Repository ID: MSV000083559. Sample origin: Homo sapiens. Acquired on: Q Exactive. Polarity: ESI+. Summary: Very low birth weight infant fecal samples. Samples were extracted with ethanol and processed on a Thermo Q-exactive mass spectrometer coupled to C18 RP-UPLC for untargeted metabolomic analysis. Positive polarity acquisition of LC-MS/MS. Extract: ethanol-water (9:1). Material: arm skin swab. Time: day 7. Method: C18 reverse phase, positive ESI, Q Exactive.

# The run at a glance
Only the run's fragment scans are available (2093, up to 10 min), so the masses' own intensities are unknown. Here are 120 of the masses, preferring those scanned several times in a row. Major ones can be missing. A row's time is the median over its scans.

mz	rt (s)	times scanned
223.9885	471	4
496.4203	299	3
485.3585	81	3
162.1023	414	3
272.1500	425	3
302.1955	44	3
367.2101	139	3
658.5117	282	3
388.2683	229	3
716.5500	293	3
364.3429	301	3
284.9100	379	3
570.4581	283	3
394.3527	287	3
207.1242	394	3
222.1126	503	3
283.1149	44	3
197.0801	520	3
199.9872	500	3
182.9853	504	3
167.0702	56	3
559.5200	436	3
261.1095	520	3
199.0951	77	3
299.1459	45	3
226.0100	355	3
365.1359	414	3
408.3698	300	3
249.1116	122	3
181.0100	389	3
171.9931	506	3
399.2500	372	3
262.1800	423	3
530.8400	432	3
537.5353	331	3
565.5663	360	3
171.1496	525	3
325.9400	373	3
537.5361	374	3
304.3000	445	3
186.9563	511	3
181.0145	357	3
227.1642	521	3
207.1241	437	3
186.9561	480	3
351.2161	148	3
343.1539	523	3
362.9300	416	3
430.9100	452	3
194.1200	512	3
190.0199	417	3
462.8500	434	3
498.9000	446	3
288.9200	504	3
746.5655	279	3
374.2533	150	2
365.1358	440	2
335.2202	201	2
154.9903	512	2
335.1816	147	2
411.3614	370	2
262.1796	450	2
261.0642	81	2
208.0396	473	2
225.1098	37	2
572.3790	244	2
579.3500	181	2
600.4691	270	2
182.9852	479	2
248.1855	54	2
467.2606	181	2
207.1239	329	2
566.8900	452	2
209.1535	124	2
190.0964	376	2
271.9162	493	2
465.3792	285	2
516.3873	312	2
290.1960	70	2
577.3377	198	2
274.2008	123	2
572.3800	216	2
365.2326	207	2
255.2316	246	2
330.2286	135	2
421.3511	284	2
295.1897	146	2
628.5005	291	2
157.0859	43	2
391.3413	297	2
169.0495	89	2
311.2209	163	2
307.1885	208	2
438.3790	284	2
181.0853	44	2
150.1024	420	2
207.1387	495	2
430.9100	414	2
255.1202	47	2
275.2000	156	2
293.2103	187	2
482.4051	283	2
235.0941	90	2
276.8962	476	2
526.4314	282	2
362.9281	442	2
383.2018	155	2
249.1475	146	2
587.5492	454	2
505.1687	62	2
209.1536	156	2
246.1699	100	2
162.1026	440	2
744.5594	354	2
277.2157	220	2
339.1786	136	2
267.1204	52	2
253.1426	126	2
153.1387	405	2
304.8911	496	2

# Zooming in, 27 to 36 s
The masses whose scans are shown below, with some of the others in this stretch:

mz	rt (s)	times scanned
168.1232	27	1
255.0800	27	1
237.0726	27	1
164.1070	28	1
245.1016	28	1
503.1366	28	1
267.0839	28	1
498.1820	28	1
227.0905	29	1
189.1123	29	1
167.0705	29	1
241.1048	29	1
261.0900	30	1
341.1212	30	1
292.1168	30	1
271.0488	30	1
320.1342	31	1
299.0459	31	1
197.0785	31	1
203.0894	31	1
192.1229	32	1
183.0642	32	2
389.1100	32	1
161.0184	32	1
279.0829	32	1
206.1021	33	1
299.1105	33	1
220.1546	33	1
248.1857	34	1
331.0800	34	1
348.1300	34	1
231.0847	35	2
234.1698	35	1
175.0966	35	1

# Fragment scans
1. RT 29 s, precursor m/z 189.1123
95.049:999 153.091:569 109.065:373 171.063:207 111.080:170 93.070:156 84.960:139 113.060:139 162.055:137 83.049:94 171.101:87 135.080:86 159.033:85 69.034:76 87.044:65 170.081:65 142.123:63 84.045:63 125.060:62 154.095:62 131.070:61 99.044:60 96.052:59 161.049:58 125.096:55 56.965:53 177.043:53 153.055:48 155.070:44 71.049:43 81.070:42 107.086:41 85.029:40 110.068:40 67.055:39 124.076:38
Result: Likely formula C9H16O4 ([M+H]+, ion C9H17O4+).
Fragment ions:
69.034 C4H5O+
71.049 C4H7O+
81.070 C6H9+
83.049 C5H7O+
85.029 C4H5O2+
87.044 C4H7O2+
93.070 C7H9+
95.049 C6H7O+
99.044 C5H7O2+
107.086 C8H11+
109.065 C7H9O+
111.080 C7H11O+
113.060 C6H9O2+
125.060 C7H9O2+
131.070 C6H11O3+
135.080 C9H11O+
153.091 C9H13O2+
155.070 C8H11O3+
171.101 C9H15O3+

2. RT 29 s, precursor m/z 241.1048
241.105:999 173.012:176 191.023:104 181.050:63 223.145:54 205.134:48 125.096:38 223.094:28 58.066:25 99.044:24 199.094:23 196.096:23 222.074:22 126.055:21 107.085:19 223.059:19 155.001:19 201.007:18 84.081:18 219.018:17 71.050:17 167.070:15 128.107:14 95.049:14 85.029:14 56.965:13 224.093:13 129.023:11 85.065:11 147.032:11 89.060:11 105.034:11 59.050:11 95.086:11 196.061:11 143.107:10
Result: Precursor loses H2O to 223.094, C2H2O to 199.094. By mass alone: 143.107 C8H15O2+, 95.086 C7H11+, 89.060 C4H9O2+, 85.065 C5H9O+, 85.029 C4H5O2+, 84.081 C5H10N+, 71.050 C4H7O+, 59.050 C3H7O+, 58.066 C3H8N+. Formula: undetermined. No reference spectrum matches.

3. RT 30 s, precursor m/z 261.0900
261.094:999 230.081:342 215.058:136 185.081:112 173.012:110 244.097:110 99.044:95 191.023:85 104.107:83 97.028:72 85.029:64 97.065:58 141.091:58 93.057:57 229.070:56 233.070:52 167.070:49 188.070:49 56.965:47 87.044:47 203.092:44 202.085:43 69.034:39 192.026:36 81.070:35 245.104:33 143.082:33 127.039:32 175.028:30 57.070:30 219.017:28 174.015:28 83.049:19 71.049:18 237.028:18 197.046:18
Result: By mass alone: 143.082 C6H11N2O2+, 104.107 C5H14NO+, 87.044 C4H7O2+, 85.029 C4H5O2+, 81.070 C6H9+, 71.049 C4H7O+, 69.034 C4H5O+, 57.070 C4H9+. Formula: undetermined. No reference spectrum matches.

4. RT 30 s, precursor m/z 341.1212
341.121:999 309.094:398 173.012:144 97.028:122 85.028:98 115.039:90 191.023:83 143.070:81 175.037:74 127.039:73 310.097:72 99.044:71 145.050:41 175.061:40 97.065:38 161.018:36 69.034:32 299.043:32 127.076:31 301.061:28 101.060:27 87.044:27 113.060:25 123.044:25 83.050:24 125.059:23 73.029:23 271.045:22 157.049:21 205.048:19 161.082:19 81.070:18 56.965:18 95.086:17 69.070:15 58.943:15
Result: By mass alone: 127.076 C7H11O2+, 115.039 C5H7O3+, 87.044 C4H7O2+, 85.028 C4H5O2+, 83.050 C5H7O+, 73.029 C3H5O2+, 69.034 C4H5O+. Formula: undetermined. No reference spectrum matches.

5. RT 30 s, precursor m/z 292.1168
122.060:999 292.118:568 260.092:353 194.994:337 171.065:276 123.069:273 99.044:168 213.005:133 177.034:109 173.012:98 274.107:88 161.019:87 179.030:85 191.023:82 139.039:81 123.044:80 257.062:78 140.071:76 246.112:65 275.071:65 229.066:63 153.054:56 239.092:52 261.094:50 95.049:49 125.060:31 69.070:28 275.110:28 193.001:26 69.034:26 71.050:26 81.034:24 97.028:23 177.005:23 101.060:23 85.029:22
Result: Ion formula probably C15H18NO5+.
Fragment ions:
95.049 C6H7O+
99.044 C5H7O2+
122.060 C7H8NO+
123.044 C7H7O2+
139.039 C7H7O3+
140.071 C7H10NO2+
153.054 C8H9O3+
171.065 C8H11O4+
239.092 C12H15O5+
246.112 C14H16NO3+
260.092 C14H14NO4+
274.107 C15H16NO4+
292.118 C15H18NO5+ precursor

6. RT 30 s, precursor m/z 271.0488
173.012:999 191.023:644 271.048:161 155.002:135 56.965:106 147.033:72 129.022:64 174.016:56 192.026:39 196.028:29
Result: Likely metal adduct ion.

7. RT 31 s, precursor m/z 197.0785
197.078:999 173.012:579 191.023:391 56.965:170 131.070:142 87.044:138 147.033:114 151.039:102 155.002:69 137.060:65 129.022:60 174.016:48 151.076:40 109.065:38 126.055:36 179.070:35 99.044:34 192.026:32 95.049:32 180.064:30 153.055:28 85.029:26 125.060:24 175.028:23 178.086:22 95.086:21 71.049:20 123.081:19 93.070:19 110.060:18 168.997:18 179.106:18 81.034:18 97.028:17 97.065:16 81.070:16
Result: Ion formula probably C8H14NaO4+. A better scan would help confirm this. Some main peaks are unassigned, so the spectrum may be mixed.

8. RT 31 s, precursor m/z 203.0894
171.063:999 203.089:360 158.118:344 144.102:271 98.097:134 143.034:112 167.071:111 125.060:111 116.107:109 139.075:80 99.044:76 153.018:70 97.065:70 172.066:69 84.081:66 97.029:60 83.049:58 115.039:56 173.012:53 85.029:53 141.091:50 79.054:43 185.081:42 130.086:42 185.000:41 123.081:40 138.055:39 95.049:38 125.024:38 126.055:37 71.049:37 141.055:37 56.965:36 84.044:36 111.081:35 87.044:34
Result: Likely formula C7H16O5 ([M+Na]+, ion C7H16NaO5+). A better scan would help confirm this.
Ranked candidates for C7H16O5 [M+Na]+:
0.07 COC(CC(O)C(O)CO)OC (in silico)
0.04 COC(OC)C(O)C(O)C(C)O (in silico)
0.89 not listed
Fragment ions:
79.054 C6H7+
83.049 C5H7O+
85.029 C4H5O2+
97.029 C5H5O2+
97.065 C6H9O+
99.044 C5H7O2+
115.039 C5H7O3+
125.060 C7H9O2+
171.063 C6H12NaO4+
203.089 C7H16NaO5+ precursor

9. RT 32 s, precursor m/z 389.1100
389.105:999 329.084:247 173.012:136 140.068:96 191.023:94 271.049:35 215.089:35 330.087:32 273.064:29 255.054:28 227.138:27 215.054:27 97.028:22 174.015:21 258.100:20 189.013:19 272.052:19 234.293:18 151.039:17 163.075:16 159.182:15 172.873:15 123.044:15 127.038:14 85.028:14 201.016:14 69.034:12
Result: By mass alone: 85.028 C4H5O2+, 69.034 C4H5O+. Formula: undetermined. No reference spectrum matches.

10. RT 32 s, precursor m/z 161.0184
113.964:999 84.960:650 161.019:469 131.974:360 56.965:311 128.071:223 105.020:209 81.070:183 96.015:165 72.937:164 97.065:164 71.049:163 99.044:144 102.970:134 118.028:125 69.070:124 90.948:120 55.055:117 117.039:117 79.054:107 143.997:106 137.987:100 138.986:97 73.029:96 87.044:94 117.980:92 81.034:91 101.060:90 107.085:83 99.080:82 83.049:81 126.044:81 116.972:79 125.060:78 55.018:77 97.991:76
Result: Formula: undetermined. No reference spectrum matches.

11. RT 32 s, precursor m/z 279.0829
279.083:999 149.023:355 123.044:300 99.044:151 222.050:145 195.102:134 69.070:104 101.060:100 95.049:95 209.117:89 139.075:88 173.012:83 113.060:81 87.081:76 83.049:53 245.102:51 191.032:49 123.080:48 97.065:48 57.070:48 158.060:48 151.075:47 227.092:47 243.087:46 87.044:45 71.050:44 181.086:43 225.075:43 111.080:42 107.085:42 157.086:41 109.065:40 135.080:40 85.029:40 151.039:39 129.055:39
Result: Ion formula probably C12H16NaO6+. A better scan would help confirm this.
Ranked candidates for C12H16O6 [M+Na]+:
0.15 phenylglucoside, OCC1OC(Oc2ccccc2)C(O)C(O)C1O
0.85 not listed
Fragment ions:
57.070 C4H9+
69.070 C5H9+
71.050 C4H7O+
83.049 C5H7O+
85.029 C4H5O2+
87.044 C4H7O2+
87.081 C5H11O+
95.049 C6H7O+
97.065 C6H9O+
99.044 C5H7O2+
101.060 C5H9O2+
107.085 C8H11+
109.065 C7H9O+
111.080 C7H11O+
113.060 C6H9O2+
123.044 C7H7O2+
129.055 C6H9O3+
135.080 C9H11O+
139.075 C8H11O2+
149.023 C8H5O3+
151.039 C8H7O3+
151.075 C9H11O2+
157.086 C8H13O3+
181.086 C10H13O3+
191.032 C8H8NaO4+
195.102 C11H15O3+
222.050 C9H11NaO5+•
225.075 C11H13O5+
227.092 C11H15O5+
243.087 C11H15O6+
279.083 C12H16NaO6+ precursor

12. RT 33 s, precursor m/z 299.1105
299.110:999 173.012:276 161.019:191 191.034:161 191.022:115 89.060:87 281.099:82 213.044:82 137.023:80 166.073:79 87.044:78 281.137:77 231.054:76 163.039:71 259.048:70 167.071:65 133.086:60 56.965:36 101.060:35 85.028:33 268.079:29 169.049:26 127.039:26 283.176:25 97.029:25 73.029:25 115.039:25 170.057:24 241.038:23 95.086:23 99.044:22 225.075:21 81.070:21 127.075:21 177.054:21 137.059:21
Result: Ion formula probably C12H20NaO7+. A better scan would help confirm this.

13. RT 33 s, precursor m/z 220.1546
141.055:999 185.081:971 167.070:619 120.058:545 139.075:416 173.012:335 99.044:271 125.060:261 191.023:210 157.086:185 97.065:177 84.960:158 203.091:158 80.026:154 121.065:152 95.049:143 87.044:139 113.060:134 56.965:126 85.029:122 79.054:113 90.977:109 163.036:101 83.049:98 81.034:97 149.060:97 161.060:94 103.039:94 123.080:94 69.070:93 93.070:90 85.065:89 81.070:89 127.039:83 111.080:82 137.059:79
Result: By mass alone: 103.039 C4H7O3+, 87.044 C4H7O2+, 69.070 C5H9+. Formula: undetermined. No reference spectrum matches.

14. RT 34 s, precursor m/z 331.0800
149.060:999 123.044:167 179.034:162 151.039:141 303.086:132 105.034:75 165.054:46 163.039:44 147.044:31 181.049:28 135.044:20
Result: Precursor loses CO to 303.086. Candidate ion formulas, none certain: C11H16N4O6P+ 0.09. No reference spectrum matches.

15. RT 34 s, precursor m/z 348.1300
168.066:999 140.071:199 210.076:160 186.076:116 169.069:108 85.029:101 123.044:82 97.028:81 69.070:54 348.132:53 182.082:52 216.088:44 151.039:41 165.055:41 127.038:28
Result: Likely formula C14H21NO9 ([M+H]+, ion C14H22NO9+).
Fragment ions:
69.070 C5H9+
85.029 C4H5O2+
97.028 C5H5O2+
123.044 C7H7O2+
140.071 C7H10NO2+
151.039 C8H7O3+
165.055 C9H9O3+
168.066 C8H10NO3+
182.082 C9H12NO3+
186.076 C8H12NO4+
210.076 C10H12NO4+
216.088 C9H14NO5+
348.132 C14H22NO9+ precursor

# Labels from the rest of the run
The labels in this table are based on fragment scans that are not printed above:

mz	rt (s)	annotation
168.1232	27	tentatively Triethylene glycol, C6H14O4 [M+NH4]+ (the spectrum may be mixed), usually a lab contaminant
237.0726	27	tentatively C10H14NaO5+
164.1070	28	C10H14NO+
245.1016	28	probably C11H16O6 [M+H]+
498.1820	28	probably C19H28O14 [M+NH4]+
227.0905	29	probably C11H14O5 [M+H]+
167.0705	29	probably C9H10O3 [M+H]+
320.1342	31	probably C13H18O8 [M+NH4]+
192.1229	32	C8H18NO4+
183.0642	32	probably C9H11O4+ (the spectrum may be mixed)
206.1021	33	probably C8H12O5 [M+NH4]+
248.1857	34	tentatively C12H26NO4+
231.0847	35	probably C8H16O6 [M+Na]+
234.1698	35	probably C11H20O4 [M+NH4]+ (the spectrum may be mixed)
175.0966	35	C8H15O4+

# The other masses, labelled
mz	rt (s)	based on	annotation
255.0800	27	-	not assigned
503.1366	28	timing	probably [M+Na]+ of the molecule that gives 498.1820 (C19H28O14)
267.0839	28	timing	probably [M+Na]+ of the molecule that gives 245.1016 (C11H16O6)
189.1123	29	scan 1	probably C9H16O4 [M+H]+
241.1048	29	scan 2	not assigned
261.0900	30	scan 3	not assigned
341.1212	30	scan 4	not assigned
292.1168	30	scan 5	tentatively C15H18NO5+
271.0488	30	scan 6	probably a metal adduct ion
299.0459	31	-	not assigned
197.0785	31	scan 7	tentatively C8H14NaO4+ (the spectrum may be mixed)
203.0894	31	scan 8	probably C7H16O5 [M+Na]+
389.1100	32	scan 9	not assigned
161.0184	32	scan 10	not assigned
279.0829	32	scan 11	tentatively C12H16NaO6+
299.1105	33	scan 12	tentatively C12H20NaO7+
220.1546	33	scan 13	not assigned
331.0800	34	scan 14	not assigned
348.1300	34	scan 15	probably C14H21NO9 [M+H]+

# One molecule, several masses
- At 28 s, 2 masses probably come from one molecule, C11H16O6: 245.1016 [M+H]+ and 267.0839 [M+Na]+.
- At 28 s, 2 masses probably come from one molecule, C19H28O14: 498.1820 [M+NH4]+ and 503.1366 [M+Na]+.